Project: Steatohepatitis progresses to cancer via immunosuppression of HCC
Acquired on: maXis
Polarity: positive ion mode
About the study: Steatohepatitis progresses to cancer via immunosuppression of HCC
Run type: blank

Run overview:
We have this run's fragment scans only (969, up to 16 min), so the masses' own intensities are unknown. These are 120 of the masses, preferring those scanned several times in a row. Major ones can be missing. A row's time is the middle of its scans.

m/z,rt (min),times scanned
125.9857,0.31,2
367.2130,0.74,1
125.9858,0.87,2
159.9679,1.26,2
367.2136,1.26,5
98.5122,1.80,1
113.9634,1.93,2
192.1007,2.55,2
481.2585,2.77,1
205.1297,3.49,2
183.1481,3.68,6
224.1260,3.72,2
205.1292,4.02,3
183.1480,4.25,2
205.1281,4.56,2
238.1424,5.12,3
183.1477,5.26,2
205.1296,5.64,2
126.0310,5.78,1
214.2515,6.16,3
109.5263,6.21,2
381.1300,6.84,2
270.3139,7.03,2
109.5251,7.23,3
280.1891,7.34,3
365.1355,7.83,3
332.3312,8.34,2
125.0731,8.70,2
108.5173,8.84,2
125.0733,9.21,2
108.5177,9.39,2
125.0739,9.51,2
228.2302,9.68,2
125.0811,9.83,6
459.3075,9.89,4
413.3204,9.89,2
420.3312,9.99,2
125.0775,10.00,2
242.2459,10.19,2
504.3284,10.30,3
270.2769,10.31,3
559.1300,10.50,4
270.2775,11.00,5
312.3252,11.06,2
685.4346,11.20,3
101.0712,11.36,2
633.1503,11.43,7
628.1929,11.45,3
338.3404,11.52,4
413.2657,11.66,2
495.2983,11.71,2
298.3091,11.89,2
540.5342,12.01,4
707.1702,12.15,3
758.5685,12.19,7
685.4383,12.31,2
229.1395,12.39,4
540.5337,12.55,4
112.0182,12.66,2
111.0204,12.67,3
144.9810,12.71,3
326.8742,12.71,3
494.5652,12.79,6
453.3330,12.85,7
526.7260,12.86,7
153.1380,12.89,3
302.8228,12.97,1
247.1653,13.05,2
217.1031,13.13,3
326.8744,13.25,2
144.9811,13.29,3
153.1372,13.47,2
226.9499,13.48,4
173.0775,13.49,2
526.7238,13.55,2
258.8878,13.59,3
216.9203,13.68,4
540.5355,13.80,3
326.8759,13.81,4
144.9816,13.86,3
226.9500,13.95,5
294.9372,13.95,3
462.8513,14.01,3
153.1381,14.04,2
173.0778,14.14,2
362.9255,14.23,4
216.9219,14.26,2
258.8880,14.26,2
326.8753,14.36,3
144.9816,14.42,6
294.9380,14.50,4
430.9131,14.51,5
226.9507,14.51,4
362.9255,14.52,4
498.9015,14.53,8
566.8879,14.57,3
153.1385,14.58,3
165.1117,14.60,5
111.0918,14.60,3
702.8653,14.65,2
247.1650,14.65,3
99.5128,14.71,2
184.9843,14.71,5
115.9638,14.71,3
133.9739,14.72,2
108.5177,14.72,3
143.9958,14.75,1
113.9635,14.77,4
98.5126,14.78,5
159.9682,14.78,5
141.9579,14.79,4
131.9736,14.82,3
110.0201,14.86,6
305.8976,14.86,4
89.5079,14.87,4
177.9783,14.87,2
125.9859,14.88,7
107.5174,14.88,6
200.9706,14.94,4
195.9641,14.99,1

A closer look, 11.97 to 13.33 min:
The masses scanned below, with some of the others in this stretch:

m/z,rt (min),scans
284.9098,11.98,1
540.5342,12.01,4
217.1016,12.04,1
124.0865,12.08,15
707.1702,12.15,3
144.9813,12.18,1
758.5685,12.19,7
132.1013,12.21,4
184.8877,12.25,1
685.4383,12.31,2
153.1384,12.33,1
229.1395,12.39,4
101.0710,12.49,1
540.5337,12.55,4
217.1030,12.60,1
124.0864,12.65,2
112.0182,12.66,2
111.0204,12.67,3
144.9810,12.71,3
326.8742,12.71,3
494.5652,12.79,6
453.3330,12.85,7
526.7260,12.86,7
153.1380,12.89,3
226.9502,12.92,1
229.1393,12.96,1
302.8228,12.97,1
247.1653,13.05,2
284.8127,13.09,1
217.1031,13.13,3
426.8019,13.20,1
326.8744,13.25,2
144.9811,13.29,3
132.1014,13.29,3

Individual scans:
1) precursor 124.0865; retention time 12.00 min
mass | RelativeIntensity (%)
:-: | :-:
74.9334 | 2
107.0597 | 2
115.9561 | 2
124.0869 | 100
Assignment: Tentative composition C6H10N3+.

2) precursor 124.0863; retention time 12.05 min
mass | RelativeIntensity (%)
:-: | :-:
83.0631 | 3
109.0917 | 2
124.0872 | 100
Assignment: Ion formula C6H10N3+; adduct and structure open. A better scan would help confirm this.

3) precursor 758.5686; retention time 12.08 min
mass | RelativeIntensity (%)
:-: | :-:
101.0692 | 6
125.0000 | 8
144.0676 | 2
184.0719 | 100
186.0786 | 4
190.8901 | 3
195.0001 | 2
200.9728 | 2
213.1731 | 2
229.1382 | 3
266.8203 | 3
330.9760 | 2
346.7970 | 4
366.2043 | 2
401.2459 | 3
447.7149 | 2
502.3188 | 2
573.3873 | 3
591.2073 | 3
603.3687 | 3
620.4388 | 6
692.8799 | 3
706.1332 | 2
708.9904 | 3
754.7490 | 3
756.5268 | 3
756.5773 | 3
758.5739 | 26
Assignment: Lipid: PC 34:2 (C42H80NO8P, [M+H]+). Only the total of carbons and double bonds is known.
Peaks: 758.5739 C42H81NO8P+ precursor | 184.0719 C5H15NO4P+ | 125.0000 C2H6O4P+

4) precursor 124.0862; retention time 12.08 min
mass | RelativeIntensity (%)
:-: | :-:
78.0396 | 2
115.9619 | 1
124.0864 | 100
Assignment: Tentative composition C6H10N3+. A better scan would help confirm this.

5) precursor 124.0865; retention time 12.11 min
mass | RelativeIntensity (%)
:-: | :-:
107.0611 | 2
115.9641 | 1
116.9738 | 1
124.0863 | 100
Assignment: Likely formula C6H9N3 ([M+H]+, ion C6H10N3+).

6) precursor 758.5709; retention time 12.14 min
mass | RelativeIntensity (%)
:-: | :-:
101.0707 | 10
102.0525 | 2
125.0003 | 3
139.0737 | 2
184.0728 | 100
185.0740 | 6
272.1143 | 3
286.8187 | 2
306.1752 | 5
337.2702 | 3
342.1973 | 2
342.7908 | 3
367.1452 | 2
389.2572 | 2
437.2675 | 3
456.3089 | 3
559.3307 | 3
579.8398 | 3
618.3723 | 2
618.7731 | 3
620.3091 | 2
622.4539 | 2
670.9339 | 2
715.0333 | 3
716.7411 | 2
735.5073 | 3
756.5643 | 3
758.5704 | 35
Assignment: Likely the lipid PC 34:2 (C42H80NO8P, [M+H]+).
Peaks: 184.0728 C5H15NO4P+

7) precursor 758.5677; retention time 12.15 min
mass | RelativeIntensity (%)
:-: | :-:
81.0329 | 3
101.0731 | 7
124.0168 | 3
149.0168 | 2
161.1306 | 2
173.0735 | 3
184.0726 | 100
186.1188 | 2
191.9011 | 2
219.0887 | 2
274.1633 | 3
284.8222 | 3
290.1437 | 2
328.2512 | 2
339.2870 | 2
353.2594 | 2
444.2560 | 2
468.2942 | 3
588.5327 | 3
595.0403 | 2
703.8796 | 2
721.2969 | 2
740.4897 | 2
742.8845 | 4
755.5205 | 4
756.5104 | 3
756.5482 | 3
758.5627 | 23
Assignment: Level 3: PC 34:2 | C42H80NO8P | [M+H]+. Sum composition; the individual chains are not resolved.
Peaks: 758.5627 C42H81NO8P+ precursor | 184.0726 C5H15NO4P+

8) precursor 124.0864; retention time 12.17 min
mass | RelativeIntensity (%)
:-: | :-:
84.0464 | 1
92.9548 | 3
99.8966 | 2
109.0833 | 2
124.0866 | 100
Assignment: Tentative composition C6H10N3+. A better scan would help confirm this.

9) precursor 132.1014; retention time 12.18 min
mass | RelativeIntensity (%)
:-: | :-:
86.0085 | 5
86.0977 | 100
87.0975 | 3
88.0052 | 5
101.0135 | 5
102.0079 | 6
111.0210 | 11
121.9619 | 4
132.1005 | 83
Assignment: Tentatively Leucine, CC(C)CC(N)C(=O)O or a related isomer (C6H13NO2, [M+H]+). A better scan would help confirm this.
Peaks: 132.1005 C6H14NO2+ precursor | 86.0977 C5H12N+ (loss of CH2O2)

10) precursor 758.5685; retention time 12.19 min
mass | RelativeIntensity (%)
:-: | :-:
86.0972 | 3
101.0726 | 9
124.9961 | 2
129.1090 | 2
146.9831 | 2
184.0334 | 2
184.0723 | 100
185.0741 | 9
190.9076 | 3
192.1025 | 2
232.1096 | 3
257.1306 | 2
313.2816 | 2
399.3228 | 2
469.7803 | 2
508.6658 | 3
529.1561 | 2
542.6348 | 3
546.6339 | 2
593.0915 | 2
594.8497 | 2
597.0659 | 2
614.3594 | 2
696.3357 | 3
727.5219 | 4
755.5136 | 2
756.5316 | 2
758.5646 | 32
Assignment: Likely formula C42H80NO8P ([M+H]+, ion C42H81NO8P+). Class: Glycerophospholipids.
Peaks: 758.5646 C42H81NO8P+ precursor | 184.0723 C5H15NO4P+

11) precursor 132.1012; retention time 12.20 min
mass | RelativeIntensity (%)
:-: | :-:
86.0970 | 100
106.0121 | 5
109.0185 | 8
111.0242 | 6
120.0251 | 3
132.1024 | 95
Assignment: Likely formula C6H13NO2 ([M+H]+, ion C6H14NO2+). Class: Carboxylic acids and derivatives.
Candidates for C6H13NO2 [M+H]+, with the chance of each: Isoleucine, CCC(C)C(N)C(=O)O 0.26 | Leucine, CC(C)CC(N)C(=O)O 0.05 | none of these 0.69
Peaks: 132.1024 C6H14NO2+ precursor | 86.0970 C5H12N+ (loss of CH2O2)

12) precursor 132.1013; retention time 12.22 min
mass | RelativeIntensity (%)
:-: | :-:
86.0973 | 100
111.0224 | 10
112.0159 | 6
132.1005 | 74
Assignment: Tentatively Leucine, CC(C)CC(N)C(=O)O or a related isomer (C6H13NO2, [M+H]+). Class: Carboxylic acids and derivatives.
Peaks: 132.1005 C6H14NO2+ precursor | 86.0973 C5H12N+ (loss of CH2O2)

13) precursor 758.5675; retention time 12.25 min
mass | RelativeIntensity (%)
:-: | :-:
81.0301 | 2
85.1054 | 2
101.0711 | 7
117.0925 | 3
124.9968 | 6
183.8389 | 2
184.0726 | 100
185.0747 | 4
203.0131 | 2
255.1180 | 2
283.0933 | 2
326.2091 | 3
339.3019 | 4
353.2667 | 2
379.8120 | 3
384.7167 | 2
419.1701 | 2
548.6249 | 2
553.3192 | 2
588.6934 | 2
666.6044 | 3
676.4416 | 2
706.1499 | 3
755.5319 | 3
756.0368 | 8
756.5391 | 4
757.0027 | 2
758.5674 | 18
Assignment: [M+H]+ of PC 34:2, C42H80NO8P (rule-based lipid annotation).
Peaks: 758.5674 C42H81NO8P+ precursor | 184.0726 C5H15NO4P+

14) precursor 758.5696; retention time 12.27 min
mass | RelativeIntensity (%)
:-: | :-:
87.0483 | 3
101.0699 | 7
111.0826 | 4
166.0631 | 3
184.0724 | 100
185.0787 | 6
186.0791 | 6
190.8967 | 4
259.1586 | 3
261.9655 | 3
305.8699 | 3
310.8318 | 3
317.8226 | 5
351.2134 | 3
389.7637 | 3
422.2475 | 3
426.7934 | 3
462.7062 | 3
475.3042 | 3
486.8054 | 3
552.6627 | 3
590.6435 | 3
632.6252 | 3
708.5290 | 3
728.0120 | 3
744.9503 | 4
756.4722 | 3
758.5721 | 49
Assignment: Lipid: PC 34:2 (C42H80NO8P, [M+H]+). Sum composition; the individual chains are not resolved.
Peaks: 758.5721 C42H81NO8P+ precursor | 184.0724 C5H15NO4P+

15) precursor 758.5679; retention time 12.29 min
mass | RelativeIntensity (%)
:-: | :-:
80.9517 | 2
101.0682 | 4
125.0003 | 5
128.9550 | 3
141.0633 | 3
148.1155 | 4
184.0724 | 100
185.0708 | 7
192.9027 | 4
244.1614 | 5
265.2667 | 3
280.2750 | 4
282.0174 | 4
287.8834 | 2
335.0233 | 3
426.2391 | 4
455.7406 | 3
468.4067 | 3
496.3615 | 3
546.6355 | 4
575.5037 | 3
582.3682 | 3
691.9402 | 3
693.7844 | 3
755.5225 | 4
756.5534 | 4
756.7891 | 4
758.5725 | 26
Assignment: Fragments are those of a phosphatidylcholine. Mass fits PC 34:2, C42H80NO8P, as [M+H]+.
Peaks: 758.5725 C42H81NO8P+ precursor | 184.0724 C5H15NO4P+ | 125.0003 C2H6O4P+

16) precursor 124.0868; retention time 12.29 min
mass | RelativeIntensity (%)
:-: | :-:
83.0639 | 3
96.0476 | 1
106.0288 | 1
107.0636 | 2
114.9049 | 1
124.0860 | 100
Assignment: Tentative composition C6H10N3+.

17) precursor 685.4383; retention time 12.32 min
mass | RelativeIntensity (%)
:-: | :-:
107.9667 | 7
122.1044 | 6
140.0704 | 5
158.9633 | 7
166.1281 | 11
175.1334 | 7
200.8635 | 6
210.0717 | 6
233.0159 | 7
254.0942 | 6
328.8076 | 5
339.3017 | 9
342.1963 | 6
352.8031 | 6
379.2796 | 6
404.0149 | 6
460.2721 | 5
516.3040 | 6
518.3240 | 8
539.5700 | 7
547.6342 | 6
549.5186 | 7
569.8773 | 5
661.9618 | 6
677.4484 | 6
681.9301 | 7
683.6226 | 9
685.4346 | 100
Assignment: Ion formula C42H63NaO4P+; adduct and structure open. This ion alone may not settle the call.

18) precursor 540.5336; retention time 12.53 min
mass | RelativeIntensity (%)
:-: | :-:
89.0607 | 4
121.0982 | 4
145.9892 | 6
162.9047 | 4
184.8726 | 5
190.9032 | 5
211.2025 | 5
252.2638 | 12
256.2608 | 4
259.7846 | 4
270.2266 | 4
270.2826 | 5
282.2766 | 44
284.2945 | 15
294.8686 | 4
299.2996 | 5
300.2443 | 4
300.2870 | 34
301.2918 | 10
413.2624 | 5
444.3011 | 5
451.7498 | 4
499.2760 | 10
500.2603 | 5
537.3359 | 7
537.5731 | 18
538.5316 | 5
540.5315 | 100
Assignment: Tentative composition C34H70NO3+. A better scan would help confirm this.

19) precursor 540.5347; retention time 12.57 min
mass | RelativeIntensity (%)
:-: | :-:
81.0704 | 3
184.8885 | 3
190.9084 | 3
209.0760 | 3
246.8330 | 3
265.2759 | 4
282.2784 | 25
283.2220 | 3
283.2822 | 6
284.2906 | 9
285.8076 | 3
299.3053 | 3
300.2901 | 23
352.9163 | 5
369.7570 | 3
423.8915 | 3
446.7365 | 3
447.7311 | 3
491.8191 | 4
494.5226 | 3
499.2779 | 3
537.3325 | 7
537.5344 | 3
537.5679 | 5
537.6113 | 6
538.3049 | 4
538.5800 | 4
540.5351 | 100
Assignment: Tentative composition C34H70NO3+.

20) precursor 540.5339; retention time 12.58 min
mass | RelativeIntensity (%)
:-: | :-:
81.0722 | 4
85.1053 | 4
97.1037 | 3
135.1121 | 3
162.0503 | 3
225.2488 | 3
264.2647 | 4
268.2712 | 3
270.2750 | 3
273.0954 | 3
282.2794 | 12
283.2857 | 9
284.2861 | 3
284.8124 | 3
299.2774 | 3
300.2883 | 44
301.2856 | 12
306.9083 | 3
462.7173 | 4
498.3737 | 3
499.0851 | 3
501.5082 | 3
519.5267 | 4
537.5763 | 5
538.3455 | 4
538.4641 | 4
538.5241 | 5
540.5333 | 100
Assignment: Tentative composition C34H70NO3+.
Peaks: 540.5333 C34H70NO3+ precursor | 300.2883 C18H38NO2+ | 282.2794 C18H36NO+

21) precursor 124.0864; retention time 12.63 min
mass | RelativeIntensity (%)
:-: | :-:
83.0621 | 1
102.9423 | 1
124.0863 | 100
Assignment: Ion formula C6H10N3+; adduct and structure open. A better scan would help confirm this.

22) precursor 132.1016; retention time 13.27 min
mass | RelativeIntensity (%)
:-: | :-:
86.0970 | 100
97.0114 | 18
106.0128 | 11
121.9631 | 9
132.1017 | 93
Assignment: Likely formula C6H13NO2 ([M+H]+, ion C6H14NO2+). Class: Carboxylic acids and derivatives.
Candidates for C6H13NO2 [M+H]+, with the chance of each: Leucine, CC(C)CC(N)C(=O)O 0.26 | Isoleucine, CCC(C)C(N)C(=O)O 0.03 | none of these 0.71
Peaks: 132.1017 C6H14NO2+ precursor | 86.0970 C5H12N+ (loss of CH2O2)

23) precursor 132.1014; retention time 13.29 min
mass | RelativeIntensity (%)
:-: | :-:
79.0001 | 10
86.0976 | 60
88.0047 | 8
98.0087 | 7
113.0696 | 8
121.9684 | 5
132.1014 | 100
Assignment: Likely formula C6H13NO2 ([M+H]+, ion C6H14NO2+). Class: Carboxylic acids and derivatives.
Candidates for C6H13NO2 [M+H]+, with the chance of each: Leucine, CC(C)CC(N)C(=O)O 0.06 | Isoleucine, CCC(C)C(N)C(=O)O 0.06 | Norleucine, CCCCC(N)C(=O)O 0.04 | none of these 0.84
Peaks: 132.1014 C6H14NO2+ precursor | 86.0976 C5H12N+ (loss of CH2O2)

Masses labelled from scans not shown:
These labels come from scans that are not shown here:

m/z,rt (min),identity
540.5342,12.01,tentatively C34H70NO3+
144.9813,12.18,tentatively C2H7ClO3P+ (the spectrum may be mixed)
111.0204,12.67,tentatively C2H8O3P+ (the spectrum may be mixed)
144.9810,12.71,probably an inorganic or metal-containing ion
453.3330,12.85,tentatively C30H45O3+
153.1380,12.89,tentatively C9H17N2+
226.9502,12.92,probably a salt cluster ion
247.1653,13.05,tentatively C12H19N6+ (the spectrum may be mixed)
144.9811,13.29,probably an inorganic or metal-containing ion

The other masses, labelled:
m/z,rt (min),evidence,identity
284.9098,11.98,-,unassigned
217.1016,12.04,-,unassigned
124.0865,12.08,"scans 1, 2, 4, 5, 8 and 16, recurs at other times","probably C6H9N3 [M+H]+ (perhaps background, or a peak's tail)"
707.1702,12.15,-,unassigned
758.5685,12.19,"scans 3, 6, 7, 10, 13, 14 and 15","PC 34:2, C42H80NO8P [M+H]+"
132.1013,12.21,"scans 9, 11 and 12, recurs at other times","tentatively Leucine or an isomer, C6H13NO2 [M+H]+ (perhaps background, or a peak's tail)"
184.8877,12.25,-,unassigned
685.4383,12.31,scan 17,probably C42H63NaO4P+
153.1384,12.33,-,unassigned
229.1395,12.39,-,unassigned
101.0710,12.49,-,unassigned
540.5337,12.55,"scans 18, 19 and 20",tentatively C34H70NO3+
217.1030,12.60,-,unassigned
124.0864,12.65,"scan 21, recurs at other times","probably C6H10N3+ (perhaps background, or a peak's tail)"
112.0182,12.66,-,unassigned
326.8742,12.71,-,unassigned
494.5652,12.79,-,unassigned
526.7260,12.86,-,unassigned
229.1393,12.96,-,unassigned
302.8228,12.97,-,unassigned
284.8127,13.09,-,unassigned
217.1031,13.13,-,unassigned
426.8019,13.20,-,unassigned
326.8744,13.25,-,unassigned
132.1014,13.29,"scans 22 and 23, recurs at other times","probably C6H13NO2 [M+H]+ (perhaps background, or a peak's tail)"